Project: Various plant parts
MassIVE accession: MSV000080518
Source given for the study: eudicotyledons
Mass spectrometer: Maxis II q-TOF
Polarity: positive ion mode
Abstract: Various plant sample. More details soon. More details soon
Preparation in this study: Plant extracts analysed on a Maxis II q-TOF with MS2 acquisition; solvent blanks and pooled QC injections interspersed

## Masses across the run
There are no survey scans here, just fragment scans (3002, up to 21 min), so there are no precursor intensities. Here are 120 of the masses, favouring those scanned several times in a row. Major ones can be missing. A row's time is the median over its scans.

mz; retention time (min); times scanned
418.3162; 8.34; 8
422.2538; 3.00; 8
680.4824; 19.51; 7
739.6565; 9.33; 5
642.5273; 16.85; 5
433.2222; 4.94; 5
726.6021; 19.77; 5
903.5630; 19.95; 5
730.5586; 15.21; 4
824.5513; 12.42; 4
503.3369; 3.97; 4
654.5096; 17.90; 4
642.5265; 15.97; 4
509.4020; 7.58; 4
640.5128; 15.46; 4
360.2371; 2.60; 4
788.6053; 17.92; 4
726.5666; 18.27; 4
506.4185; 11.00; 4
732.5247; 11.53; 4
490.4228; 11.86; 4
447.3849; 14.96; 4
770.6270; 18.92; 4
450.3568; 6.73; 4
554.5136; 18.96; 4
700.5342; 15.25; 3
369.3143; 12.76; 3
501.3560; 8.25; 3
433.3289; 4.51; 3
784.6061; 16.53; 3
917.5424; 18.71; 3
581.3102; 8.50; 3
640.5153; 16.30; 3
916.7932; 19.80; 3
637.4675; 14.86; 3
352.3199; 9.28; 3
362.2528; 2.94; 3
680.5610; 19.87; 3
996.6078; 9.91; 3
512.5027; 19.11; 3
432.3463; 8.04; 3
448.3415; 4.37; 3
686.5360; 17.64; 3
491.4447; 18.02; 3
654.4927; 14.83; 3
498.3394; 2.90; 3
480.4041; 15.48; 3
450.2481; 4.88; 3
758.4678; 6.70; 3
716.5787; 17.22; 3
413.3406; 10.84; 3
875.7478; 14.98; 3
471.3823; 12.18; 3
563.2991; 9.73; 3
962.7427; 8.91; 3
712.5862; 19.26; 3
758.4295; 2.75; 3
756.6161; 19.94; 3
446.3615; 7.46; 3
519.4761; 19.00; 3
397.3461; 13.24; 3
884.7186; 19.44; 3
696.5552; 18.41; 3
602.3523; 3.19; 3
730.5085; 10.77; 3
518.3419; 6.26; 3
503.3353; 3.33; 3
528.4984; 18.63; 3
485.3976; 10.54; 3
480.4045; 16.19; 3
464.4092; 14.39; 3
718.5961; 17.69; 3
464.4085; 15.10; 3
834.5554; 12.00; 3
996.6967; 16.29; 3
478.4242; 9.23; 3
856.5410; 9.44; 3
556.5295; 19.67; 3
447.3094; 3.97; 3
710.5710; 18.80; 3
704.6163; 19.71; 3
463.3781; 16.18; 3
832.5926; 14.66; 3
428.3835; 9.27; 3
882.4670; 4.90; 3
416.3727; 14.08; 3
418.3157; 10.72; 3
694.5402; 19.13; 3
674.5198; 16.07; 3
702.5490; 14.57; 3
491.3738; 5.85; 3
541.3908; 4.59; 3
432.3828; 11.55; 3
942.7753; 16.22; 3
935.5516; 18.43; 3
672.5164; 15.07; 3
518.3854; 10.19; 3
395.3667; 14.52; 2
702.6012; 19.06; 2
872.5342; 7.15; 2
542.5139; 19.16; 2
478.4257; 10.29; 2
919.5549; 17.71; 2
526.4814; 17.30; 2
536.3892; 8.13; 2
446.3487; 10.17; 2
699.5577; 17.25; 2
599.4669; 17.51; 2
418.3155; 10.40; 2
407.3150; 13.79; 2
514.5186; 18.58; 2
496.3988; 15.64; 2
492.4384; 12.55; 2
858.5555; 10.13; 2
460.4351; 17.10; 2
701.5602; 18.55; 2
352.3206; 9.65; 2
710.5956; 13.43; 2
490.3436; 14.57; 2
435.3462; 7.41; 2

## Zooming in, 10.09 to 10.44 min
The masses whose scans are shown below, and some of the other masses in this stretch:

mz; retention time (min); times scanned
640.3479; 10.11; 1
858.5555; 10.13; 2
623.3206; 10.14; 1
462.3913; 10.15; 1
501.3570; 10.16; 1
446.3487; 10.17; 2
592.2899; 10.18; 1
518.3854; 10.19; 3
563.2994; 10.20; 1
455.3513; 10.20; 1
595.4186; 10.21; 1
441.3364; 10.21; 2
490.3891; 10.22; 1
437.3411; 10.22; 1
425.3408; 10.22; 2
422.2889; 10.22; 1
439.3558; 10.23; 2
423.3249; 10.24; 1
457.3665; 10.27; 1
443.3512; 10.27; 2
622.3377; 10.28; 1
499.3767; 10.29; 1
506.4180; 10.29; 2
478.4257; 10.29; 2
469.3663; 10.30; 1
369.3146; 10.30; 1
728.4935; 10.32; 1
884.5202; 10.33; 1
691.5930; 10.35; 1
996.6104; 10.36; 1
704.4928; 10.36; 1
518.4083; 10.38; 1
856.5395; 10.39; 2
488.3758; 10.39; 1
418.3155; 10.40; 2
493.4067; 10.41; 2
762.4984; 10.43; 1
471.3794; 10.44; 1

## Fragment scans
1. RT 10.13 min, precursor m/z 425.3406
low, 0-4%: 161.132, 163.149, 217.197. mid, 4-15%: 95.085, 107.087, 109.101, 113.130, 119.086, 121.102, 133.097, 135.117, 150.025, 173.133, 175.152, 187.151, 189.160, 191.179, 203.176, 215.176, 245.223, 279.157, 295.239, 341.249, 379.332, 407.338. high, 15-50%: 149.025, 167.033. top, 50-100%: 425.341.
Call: Ion formula probably C29H45O2+. A better scan would help confirm this.

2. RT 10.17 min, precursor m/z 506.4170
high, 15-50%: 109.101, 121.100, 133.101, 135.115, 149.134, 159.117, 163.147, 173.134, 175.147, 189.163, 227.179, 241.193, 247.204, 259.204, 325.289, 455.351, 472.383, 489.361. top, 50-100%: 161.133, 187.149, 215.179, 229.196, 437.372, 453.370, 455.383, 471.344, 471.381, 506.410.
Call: Losses from the precursor: H2O + NH3 to 471.381. Formula: undetermined. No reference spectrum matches.

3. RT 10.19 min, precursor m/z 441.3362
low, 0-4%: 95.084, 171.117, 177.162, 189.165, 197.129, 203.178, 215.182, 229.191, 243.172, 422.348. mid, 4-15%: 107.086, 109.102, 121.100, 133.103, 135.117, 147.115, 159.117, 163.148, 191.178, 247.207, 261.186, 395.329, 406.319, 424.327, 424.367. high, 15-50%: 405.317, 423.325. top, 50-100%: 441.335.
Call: The ion is C29H45O3+. (p = 0.98).
Fragment ions: m/z 95.084 C7H11+ | m/z 107.086 C8H11+ | m/z 109.102 C8H13+ | m/z 171.117 C13H15+ | m/z 177.162 C13H21+ | m/z 189.165 C14H21+ | m/z 191.178 C14H23+ | m/z 203.178 C15H23+ | m/z 243.172 C17H23O+ | m/z 247.207 C17H27O+ | m/z 261.186 C17H25O2+ | m/z 395.329 C28H43O+ (CH2O2 lost) | m/z 405.317 C29H41O+ (2 H2O lost) | m/z 423.325 C29H43O2+ (H2O lost) | m/z 441.335 C29H45O3+ precursor

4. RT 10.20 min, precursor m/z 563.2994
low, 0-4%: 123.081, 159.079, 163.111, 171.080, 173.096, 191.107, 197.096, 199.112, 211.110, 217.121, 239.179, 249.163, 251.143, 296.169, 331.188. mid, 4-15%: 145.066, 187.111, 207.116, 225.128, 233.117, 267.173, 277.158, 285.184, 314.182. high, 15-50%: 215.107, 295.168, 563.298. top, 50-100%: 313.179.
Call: Ion formula probably C34H43O7+. (p = 0.72).
Fragment ions: m/z 145.066 C10H9O+ | m/z 187.111 C13H15O+ | m/z 207.116 C16H15+ | m/z 215.107 C14H15O2+ | m/z 225.128 C16H17O+ | m/z 233.117 C14H17O3+ | m/z 267.173 C19H23O+ | m/z 277.158 C20H21O+ | m/z 285.184 C19H25O2+ | m/z 295.168 C20H23O2+ | m/z 313.179 C20H25O3+ | m/z 563.298 C34H43O7+ precursor

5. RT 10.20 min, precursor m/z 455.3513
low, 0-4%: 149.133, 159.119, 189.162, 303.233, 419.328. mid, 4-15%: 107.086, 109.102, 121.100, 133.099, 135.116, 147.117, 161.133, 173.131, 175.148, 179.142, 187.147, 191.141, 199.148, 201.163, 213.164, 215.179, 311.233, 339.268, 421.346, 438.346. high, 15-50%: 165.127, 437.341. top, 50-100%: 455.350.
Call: The ion is C30H47O3+. (p = 1.00).
Fragment ions: m/z 107.086 C8H11+ | m/z 109.102 C8H13+ | m/z 165.127 C11H17O+ | m/z 173.131 C13H17+ | m/z 179.142 C12H19O+ | m/z 187.147 C14H19+ | m/z 189.162 C14H21+ | m/z 191.141 C13H19O+ | m/z 199.148 C15H19+ | m/z 201.163 C15H21+ | m/z 213.164 C16H21+ | m/z 215.179 C16H23+ | m/z 303.233 C20H31O2+ | m/z 311.233 C22H31O+ | m/z 339.268 C24H35O+ | m/z 419.328 C30H43O+ (2 H2O lost) | m/z 437.341 C30H45O2+ (H2O lost) | m/z 455.350 C30H47O3+ precursor

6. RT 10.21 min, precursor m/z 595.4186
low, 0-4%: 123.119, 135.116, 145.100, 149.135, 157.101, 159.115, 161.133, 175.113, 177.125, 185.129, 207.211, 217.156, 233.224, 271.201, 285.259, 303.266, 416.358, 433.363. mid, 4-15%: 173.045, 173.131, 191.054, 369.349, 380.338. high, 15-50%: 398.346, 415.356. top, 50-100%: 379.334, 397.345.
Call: C34H59O8+; most likely C34H58O8 as [M+H]+. No structure assigned. (p = 0.94). Class: Steroids and steroid derivatives.
Fragment ions: m/z 173.045 C7H9O5+ | m/z 173.131 C13H17+ | m/z 191.054 C7H11O6+ | m/z 369.349 C27H45+ | m/z 397.345 C28H45O+ | m/z 415.356 C28H47O2+

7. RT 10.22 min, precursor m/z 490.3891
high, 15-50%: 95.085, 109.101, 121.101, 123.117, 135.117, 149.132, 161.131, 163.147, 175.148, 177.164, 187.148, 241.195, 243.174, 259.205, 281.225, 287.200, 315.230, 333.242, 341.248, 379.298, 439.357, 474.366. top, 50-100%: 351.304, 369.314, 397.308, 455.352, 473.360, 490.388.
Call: C30H52NO4+; most likely C30H48O4 as [M+NH4]+. No structure assigned. (p = 0.83).
Fragment ions: m/z 95.085 C7H11+ | m/z 109.101 C8H13+ | m/z 177.164 C13H21+ | m/z 187.148 C14H19+ | m/z 241.195 C18H25+ | m/z 243.174 C17H23O+ | m/z 259.205 C18H27O+ | m/z 287.200 C19H27O2+ | m/z 315.230 C21H31O2+ | m/z 333.242 C21H33O3+ | m/z 369.314 C26H41O+ | m/z 379.298 C27H39O+ | m/z 397.308 C27H41O2+ | m/z 455.352 C30H47O3+ (H2O + NH3 lost) | m/z 473.360 C30H49O4+ (NH3 lost) | m/z 490.388 C30H52NO4+ precursor

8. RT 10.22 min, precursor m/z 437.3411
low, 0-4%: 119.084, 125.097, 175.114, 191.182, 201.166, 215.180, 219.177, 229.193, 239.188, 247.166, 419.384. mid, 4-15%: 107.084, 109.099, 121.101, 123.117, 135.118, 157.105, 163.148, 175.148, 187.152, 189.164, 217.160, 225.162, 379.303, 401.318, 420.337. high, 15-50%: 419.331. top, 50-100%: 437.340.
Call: Ion formula probably C30H45O2+. (p = 0.80).
Fragment ions: m/z 107.084 C8H11+ | m/z 119.084 C9H11+ | m/z 125.097 C8H13O+ | m/z 189.164 C14H21+ | m/z 215.180 C16H23+ | m/z 217.160 C15H21O+ | m/z 225.162 C17H21+ | m/z 229.193 C17H25+ | m/z 379.303 C27H39O+ (C3H6O lost) | m/z 401.318 C30H41+ (2 H2O lost) | m/z 419.331 C30H43O+ (H2O lost) | m/z 437.340 C30H45O2+ precursor

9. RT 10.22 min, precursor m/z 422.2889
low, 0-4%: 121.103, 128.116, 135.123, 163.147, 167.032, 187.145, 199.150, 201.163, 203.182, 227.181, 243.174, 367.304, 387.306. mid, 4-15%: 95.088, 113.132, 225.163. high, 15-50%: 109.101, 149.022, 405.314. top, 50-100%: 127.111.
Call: Ion formula probably C24H40NO5+. (p = 0.86).
Fragment ions: m/z 109.101 C8H13+ | m/z 113.132 C8H17+ | m/z 127.111 C8H15O+ | m/z 149.022 C8H5O3+ | m/z 225.163 C17H21+

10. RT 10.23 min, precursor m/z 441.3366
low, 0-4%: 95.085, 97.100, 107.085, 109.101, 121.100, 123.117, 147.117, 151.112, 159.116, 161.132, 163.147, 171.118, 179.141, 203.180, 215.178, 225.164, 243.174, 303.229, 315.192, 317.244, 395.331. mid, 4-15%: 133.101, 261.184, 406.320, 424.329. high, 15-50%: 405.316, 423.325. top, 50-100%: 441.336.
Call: The ion is C29H45O3+. (p = 0.98).
Fragment ions: m/z 95.085 C7H11+ | m/z 97.100 C7H13+ | m/z 107.085 C8H11+ | m/z 109.101 C8H13+ | m/z 151.112 C10H15O+ | m/z 171.118 C13H15+ | m/z 179.141 C12H19O+ | m/z 203.180 C15H23+ | m/z 215.178 C16H23+ | m/z 225.164 C17H21+ | m/z 243.174 C17H23O+ | m/z 261.184 C17H25O2+ | m/z 303.229 C20H31O2+ | m/z 315.192 C20H27O3+ | m/z 317.244 C21H33O2+ | m/z 395.331 C28H43O+ (CH2O2 lost) | m/z 405.316 C29H41O+ (2 H2O lost) | m/z 423.325 C29H43O2+ (H2O lost) | m/z 441.336 C29H45O3+ precursor

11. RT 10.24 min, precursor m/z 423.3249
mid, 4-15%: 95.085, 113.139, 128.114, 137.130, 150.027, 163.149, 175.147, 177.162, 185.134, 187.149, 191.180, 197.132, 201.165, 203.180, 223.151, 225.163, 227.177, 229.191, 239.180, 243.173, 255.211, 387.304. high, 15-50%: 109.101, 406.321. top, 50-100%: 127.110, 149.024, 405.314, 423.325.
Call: Ion formula probably C29H43O2+. (p = 0.59).
Fragment ions: m/z 95.085 C7H11+ | m/z 109.101 C8H13+ | m/z 127.110 C8H15O+ | m/z 137.130 C10H17+ | m/z 177.162 C13H21+ | m/z 185.134 C14H17+ | m/z 187.149 C14H19+ | m/z 191.180 C14H23+ | m/z 197.132 C15H17+ | m/z 201.165 C15H21+ | m/z 203.180 C15H23+ | m/z 225.163 C17H21+ | m/z 227.177 C17H23+ | m/z 239.180 C18H23+ | m/z 243.173 C17H23O+ | m/z 255.211 C19H27+ | m/z 387.304 C29H39+ (2 H2O lost) | m/z 405.314 C29H41O+ (H2O lost) | m/z 423.325 C29H43O2+ precursor

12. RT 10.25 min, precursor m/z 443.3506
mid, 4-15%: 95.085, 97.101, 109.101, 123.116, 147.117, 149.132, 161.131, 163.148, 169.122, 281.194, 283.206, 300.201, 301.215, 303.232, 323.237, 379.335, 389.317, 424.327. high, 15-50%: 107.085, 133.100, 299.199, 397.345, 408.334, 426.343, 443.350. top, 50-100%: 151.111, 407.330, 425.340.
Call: C29H47O3+; most likely C29H46O3 as [M+H]+. No structure assigned. (p = 0.85).
Fragment ions: m/z 95.085 C7H11+ | m/z 97.101 C7H13+ | m/z 107.085 C8H11+ | m/z 109.101 C8H13+ | m/z 151.111 C10H15O+ | m/z 169.122 C10H17O2+ | m/z 283.206 C20H27O+ | m/z 299.199 C20H27O2+ | m/z 301.215 C20H29O2+ | m/z 303.232 C20H31O2+ | m/z 379.335 C28H43+ (CH2O2 + H2O lost) | m/z 389.317 C29H41+ (3 H2O lost) | m/z 397.345 C28H45O+ (CH2O2 lost) | m/z 407.330 C29H43O+ (2 H2O lost) | m/z 425.340 C29H45O2+ (H2O lost) | m/z 443.350 C29H47O3+ precursor

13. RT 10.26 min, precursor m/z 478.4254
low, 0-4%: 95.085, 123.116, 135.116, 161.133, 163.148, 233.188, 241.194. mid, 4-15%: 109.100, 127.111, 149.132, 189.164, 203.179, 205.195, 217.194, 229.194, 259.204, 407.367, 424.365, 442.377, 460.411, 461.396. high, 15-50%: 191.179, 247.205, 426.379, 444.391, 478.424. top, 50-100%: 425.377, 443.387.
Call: Tentatively Cabraleadiol, CC(C)(O)C1CCC(C)(C2CCC3(C)C2CCC2C4(C)CCC(O)C(C)(C)C4CCC23C)O1 or a related isomer (C30H52O3, [M+NH4]+). (p = 0.51).
Fragment ions: m/z 109.100 C8H13+ | m/z 127.111 C8H15O+ | m/z 189.164 C14H21+ | m/z 191.179 C14H23+ | m/z 203.179 C15H23+ | m/z 205.195 C15H25+ | m/z 217.194 C16H25+ | m/z 229.194 C17H25+ | m/z 247.205 C17H27O+ | m/z 259.204 C18H27O+ | m/z 407.367 C30H47+ | m/z 425.377 C30H49O+ (2 H2O + NH3 lost) | m/z 443.387 C30H51O2+ (H2O + NH3 lost) | m/z 460.411 C30H54NO2+ (H2O lost) | m/z 461.396 C30H53O3+ (NH3 lost) | m/z 478.424 C30H56NO3+ precursor
Ranked candidates for C30H52O3 [M+NH4]+: Cabraleadiol, CC(C)(O)C1CCC(C)(C2CCC3(C)C2CCC2C4(C)CCC(O)C(C)(C)C4CCC23C)O1, p=14% | C=C(CCC(O)C(C)(C)O)C1CCC2(C)C1CCC1C3(C)CCC(O)C(C)(C)C3CCC12C, p=4% | Protopanaxadiol, CC(C)=CCCC(C)(O)C1CCC2(C)C1C(O)CC1C3(C)CCC(O)C(C)(C)C3CCC12C, p=3% | something else, p=79%

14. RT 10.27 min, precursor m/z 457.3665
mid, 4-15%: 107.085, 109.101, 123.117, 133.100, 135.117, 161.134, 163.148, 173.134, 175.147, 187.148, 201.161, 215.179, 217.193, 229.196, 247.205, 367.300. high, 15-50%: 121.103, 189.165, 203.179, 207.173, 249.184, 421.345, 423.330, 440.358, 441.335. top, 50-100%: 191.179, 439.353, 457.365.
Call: The ion is C30H49O3+. (p = 1.00).
Fragment ions: m/z 107.085 C8H11+ | m/z 109.101 C8H13+ | m/z 173.134 C13H17+ | m/z 187.148 C14H19+ | m/z 189.165 C14H21+ | m/z 191.179 C14H23+ | m/z 201.161 C15H21+ | m/z 203.179 C15H23+ | m/z 207.173 C14H23O+ | m/z 215.179 C16H23+ | m/z 217.193 C16H25+ | m/z 229.196 C17H25+ | m/z 247.205 C17H27O+ | m/z 249.184 C16H25O2+ | m/z 367.300 C26H39O+ (C4H10O2 lost) | m/z 421.345 C30H45O+ (2 H2O lost) | m/z 423.330 C29H43O2+ | m/z 439.353 C30H47O2+ (H2O lost) | m/z 441.335 C29H45O3+ (CH4 lost) | m/z 457.365 C30H49O3+ precursor

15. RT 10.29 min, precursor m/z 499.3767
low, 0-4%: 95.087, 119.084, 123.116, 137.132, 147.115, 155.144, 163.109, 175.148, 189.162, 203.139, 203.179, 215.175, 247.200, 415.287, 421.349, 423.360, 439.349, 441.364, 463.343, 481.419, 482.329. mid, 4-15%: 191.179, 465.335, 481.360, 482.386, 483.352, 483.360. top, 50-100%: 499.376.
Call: Ion formula probably C32H51O4+. A better scan would help confirm this.

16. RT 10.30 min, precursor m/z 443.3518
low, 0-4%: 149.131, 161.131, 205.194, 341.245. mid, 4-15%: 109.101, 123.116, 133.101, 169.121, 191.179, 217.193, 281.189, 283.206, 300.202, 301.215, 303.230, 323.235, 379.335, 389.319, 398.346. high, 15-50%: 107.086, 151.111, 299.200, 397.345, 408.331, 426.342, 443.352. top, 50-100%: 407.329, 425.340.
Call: C29H47O3+; most likely C29H46O3 as [M+H]+. No structure assigned. (p = 0.85).
Fragment ions: m/z 107.086 C8H11+ | m/z 109.101 C8H13+ | m/z 151.111 C10H15O+ | m/z 169.121 C10H17O2+ | m/z 191.179 C14H23+ | m/z 217.193 C16H25+ | m/z 283.206 C20H27O+ | m/z 299.200 C20H27O2+ | m/z 301.215 C20H29O2+ | m/z 303.230 C20H31O2+ | m/z 379.335 C28H43+ (CH2O2 + H2O lost) | m/z 389.319 C29H41+ (3 H2O lost) | m/z 397.345 C28H45O+ (CH2O2 lost) | m/z 407.329 C29H43O+ (2 H2O lost) | m/z 425.340 C29H45O2+ (H2O lost) | m/z 443.352 C29H47O3+ precursor

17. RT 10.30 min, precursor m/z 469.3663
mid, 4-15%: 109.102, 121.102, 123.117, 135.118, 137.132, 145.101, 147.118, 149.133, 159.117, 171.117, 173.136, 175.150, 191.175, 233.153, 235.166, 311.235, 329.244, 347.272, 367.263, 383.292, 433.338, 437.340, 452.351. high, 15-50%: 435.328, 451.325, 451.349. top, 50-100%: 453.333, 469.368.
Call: Ion formula probably C31H49O3+. (p = 0.57).
Fragment ions: m/z 109.102 C8H13+ | m/z 137.132 C10H17+ | m/z 145.101 C11H13+ | m/z 171.117 C13H15+ | m/z 233.153 C15H21O2+ | m/z 235.166 C15H23O2+ | m/z 311.235 C22H31O+ | m/z 329.244 C22H33O2+ | m/z 367.263 C25H35O2+ | m/z 383.292 C26H39O2+ (C5H10O lost) | m/z 435.328 C30H43O2+ | m/z 437.340 C30H45O2+ (CH4O lost) | m/z 453.333 C30H45O3+ (CH4 lost) | m/z 469.368 C31H49O3+ precursor

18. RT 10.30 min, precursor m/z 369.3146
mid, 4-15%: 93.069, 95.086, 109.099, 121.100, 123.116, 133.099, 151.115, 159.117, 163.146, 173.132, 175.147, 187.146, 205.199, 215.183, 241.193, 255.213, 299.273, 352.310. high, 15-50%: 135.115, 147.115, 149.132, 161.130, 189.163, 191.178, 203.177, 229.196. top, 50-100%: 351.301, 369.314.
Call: Ion formula probably C26H41O+. (p = 0.84).
Fragment ions: m/z 93.069 C7H9+ | m/z 95.086 C7H11+ | m/z 173.132 C13H17+ | m/z 187.146 C14H19+ | m/z 189.163 C14H21+ | m/z 191.178 C14H23+ | m/z 203.177 C15H23+ | m/z 229.196 C17H25+ | m/z 241.193 C18H25+ | m/z 255.213 C19H27+ | m/z 299.273 C22H35+ (C4H6O lost) | m/z 351.301 C26H39+ (H2O lost) | m/z 369.314 C26H41O+ precursor

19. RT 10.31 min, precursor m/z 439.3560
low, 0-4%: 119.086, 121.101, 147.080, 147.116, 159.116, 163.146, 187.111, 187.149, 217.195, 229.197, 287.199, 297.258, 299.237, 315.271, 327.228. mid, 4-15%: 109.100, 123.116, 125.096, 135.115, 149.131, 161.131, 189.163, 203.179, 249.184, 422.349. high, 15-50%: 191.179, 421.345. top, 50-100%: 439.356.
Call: The ion is C30H47O2+. (p = 0.99).
Fragment ions: m/z 109.100 C8H13+ | m/z 119.086 C9H11+ | m/z 125.096 C8H13O+ | m/z 147.080 C10H11O+ | m/z 187.111 C13H15O+ | m/z 187.149 C14H19+ | m/z 189.163 C14H21+ | m/z 191.179 C14H23+ | m/z 203.179 C15H23+ | m/z 217.195 C16H25+ | m/z 229.197 C17H25+ | m/z 249.184 C16H25O2+ | m/z 287.199 C19H27O2+ | m/z 297.258 C22H33+ | m/z 299.237 C21H31O+ | m/z 315.271 C22H35O+ | m/z 327.228 C22H31O2+ | m/z 421.345 C30H45O+ (H2O lost) | m/z 439.356 C30H47O2+ precursor

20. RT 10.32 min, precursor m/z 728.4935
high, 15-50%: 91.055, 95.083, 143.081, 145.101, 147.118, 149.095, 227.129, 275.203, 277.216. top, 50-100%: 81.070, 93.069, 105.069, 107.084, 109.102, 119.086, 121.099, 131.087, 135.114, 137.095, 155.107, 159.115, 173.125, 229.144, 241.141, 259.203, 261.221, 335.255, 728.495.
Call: Ion formula probably C39H70NO11+. A better scan would help confirm this. (p = 0.65).
Fragment ions: m/z 81.070 C6H9+ | m/z 91.055 C7H7+ | m/z 93.069 C7H9+ | m/z 105.069 C8H9+ | m/z 107.084 C8H11+ | m/z 109.102 C8H13+ | m/z 119.086 C9H11+ | m/z 131.087 C10H11+ | m/z 137.095 C9H13O+ | m/z 145.101 C11H13+ | m/z 149.095 C10H13O+ | m/z 155.107 C9H15O2+ | m/z 227.129 C12H19O4+ | m/z 229.144 C12H21O4+ | m/z 241.141 C13H21O4+ | m/z 259.203 C18H27O+ | m/z 261.221 C18H29O+ | m/z 275.203 C18H27O2+ | m/z 277.216 C18H29O2+ | m/z 335.255 C21H35O3+ | m/z 728.495 C39H70NO11+ precursor

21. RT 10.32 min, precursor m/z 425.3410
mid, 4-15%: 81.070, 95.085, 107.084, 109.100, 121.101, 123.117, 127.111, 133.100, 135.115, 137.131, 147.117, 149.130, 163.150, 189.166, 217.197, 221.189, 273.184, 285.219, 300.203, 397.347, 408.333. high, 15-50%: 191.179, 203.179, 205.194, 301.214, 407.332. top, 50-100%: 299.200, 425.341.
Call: Appears at about the same time as scan 12, and the two masses fit one molecule, C29H46O3, as [M+H]+ there and [M+H-H2O]+ here. The ion is then C29H45O2+.
Fragment ions: m/z 81.070 C6H9+ | m/z 95.085 C7H11+ | m/z 107.084 C8H11+ | m/z 109.100 C8H13+ | m/z 127.111 C8H15O+ | m/z 137.131 C10H17+ | m/z 191.179 C14H23+ | m/z 203.179 C15H23+ | m/z 205.194 C15H25+ | m/z 217.197 C16H25+ | m/z 221.189 C15H25O+ | m/z 273.184 C18H25O2+ | m/z 285.219 C20H29O+ | m/z 299.200 C20H27O2+ | m/z 301.214 C20H29O2+ | m/z 397.347 C28H45O+ (CO lost) | m/z 407.332 C29H43O+ (H2O lost) | m/z 425.341 C29H45O2+ precursor

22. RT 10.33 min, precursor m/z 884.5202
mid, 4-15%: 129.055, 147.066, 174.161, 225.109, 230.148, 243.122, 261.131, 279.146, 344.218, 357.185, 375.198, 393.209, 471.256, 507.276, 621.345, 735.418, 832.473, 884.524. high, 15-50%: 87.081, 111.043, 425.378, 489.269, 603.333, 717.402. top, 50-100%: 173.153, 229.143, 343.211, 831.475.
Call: Tentatively CCC(C)C(O)C(=O)OC(C(=O)OC(C(=O)OCC(O)C(O)C(O)C(O)COC(=O)C(OC(=O)C(OC(=O)C(O)C(C)CC)C(C)CC)C(C)CC)C(C)CC)C(C)CC or a related isomer (C42H74O18, [M+NH4]+). (p = 0.52). Class: Peptidomimetics.
Fragment ions: m/z 87.081 C5H11O+ | m/z 111.043 C6H7O2+ | m/z 129.055 C6H9O3+ | m/z 147.066 C6H11O4+ | m/z 173.153 C10H21O2+ | m/z 225.109 C12H17O4+ | m/z 229.143 C12H21O4+ | m/z 243.122 C12H19O5+ | m/z 261.131 C12H21O6+ | m/z 343.211 C18H31O6+ | m/z 357.185 C25H25O2+ | m/z 425.378 C30H49O+ | m/z 489.269 C24H41O10+ | m/z 507.276 C24H43O11+ | m/z 603.333 C30H51O12+ | m/z 621.345 C30H53O13+ | m/z 735.418 C36H63O15+ | m/z 831.475 C42H71O16+ (2 H2O + NH3 lost) | m/z 832.473 C41H70NO16+ | m/z 884.524 C42H78NO18+ precursor
Ranked candidates for C42H74O18 [M+NH4]+: CCC(C)C(O)C(=O)OC(C(=O)OC(C(=O)OCC(O)C(O)C(O)C(O)COC(=O)C(OC(=O)C(OC(=O)C(O)C(C)CC)C(C)CC)C(C)CC)C(C)CC)C(C)CC, p=15% | CCC(C)C(O)C(=O)OC(C(=O)OC(C(=O)OC(C(=O)OC(C(=O)OC(C(=O)OCC(O)C(O)C(O)C(O)CO)C(C)CC)C(C)CC)C(C)CC)C(C)CC)C(C)CC (in silico), p=5% | something else, p=80%

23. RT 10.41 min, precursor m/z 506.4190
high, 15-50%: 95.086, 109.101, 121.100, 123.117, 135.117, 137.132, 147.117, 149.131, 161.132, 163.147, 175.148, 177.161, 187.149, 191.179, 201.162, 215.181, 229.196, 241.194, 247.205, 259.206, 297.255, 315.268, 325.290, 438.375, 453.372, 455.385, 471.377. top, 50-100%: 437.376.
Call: Ion formula probably C31H56NO4+. (p = 0.51).
Fragment ions: m/z 95.086 C7H11+ | m/z 109.101 C8H13+ | m/z 137.132 C10H17+ | m/z 187.149 C14H19+ | m/z 191.179 C14H23+ | m/z 201.162 C15H21+ | m/z 215.181 C16H23+ | m/z 229.196 C17H25+ | m/z 241.194 C18H25+ | m/z 247.205 C17H27O+ | m/z 259.206 C18H27O+ | m/z 315.268 C22H35O+ | m/z 438.375 C30H48NO+ | m/z 453.372 C31H49O2+ (2 H2O + NH3 lost) | m/z 471.377 C31H51O3+ (H2O + NH3 lost)

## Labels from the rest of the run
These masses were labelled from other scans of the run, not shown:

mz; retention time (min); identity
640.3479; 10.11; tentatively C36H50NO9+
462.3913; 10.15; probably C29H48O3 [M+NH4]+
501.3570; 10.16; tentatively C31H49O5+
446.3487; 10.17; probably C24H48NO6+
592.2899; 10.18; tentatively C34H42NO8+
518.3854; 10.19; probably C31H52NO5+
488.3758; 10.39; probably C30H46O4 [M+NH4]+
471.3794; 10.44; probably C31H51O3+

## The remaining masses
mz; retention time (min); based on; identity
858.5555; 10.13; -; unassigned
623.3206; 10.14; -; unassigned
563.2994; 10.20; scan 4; tentatively C34H43O7+
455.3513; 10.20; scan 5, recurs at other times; C30H47O3+ (perhaps background, or a peak's tail)
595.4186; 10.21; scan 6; probably C34H58O8 [M+H]+
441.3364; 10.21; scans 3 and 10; C29H45O3+
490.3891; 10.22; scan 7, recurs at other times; probably C30H48O4 [M+NH4]+ (perhaps background, or a peak's tail)
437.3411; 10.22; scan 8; tentatively C30H45O2+
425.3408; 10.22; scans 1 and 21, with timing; probably [M+H-H2O]+ of the molecule that gives 443.3512 (C29H46O3)
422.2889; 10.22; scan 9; tentatively C24H40NO5+
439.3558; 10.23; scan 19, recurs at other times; C30H47O2+ (perhaps background, or a peak's tail)
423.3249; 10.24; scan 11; tentatively C29H43O2+
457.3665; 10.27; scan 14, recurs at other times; C30H49O3+ (perhaps background, or a peak's tail)
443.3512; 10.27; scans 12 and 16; probably C29H46O3 [M+H]+
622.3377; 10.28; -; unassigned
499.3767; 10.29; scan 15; tentatively C32H51O4+
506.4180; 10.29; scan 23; tentatively C31H56NO4+
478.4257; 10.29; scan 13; tentatively Cabraleadiol or an isomer, C30H52O3 [M+NH4]+
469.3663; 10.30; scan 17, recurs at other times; tentatively C31H49O3+ (perhaps background, or a peak's tail)
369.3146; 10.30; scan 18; tentatively C26H41O+
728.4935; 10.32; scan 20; tentatively C39H70NO11+
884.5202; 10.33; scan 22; tentatively CCC(C)C(O)C(=O)OC(C(=O)OC(C(=O)OCC(O)C(O)C(O)C(O)COC(=O)C(OC(=O)C(OC(=O)C(O)C(C)CC)C(C)CC)C(C)CC)C(C)CC)C(C)CC or an isomer, C42H74O18 [M+NH4]+
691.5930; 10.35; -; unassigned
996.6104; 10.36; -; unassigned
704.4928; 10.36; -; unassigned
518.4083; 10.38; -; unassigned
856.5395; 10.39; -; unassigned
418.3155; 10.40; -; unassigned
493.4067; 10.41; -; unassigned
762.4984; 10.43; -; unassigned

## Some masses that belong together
- At 10.27 min, 2 masses probably come from one molecule, C29H46O3: 443.3512 [M+H]+ and 425.3408 [M+H-H2O]+.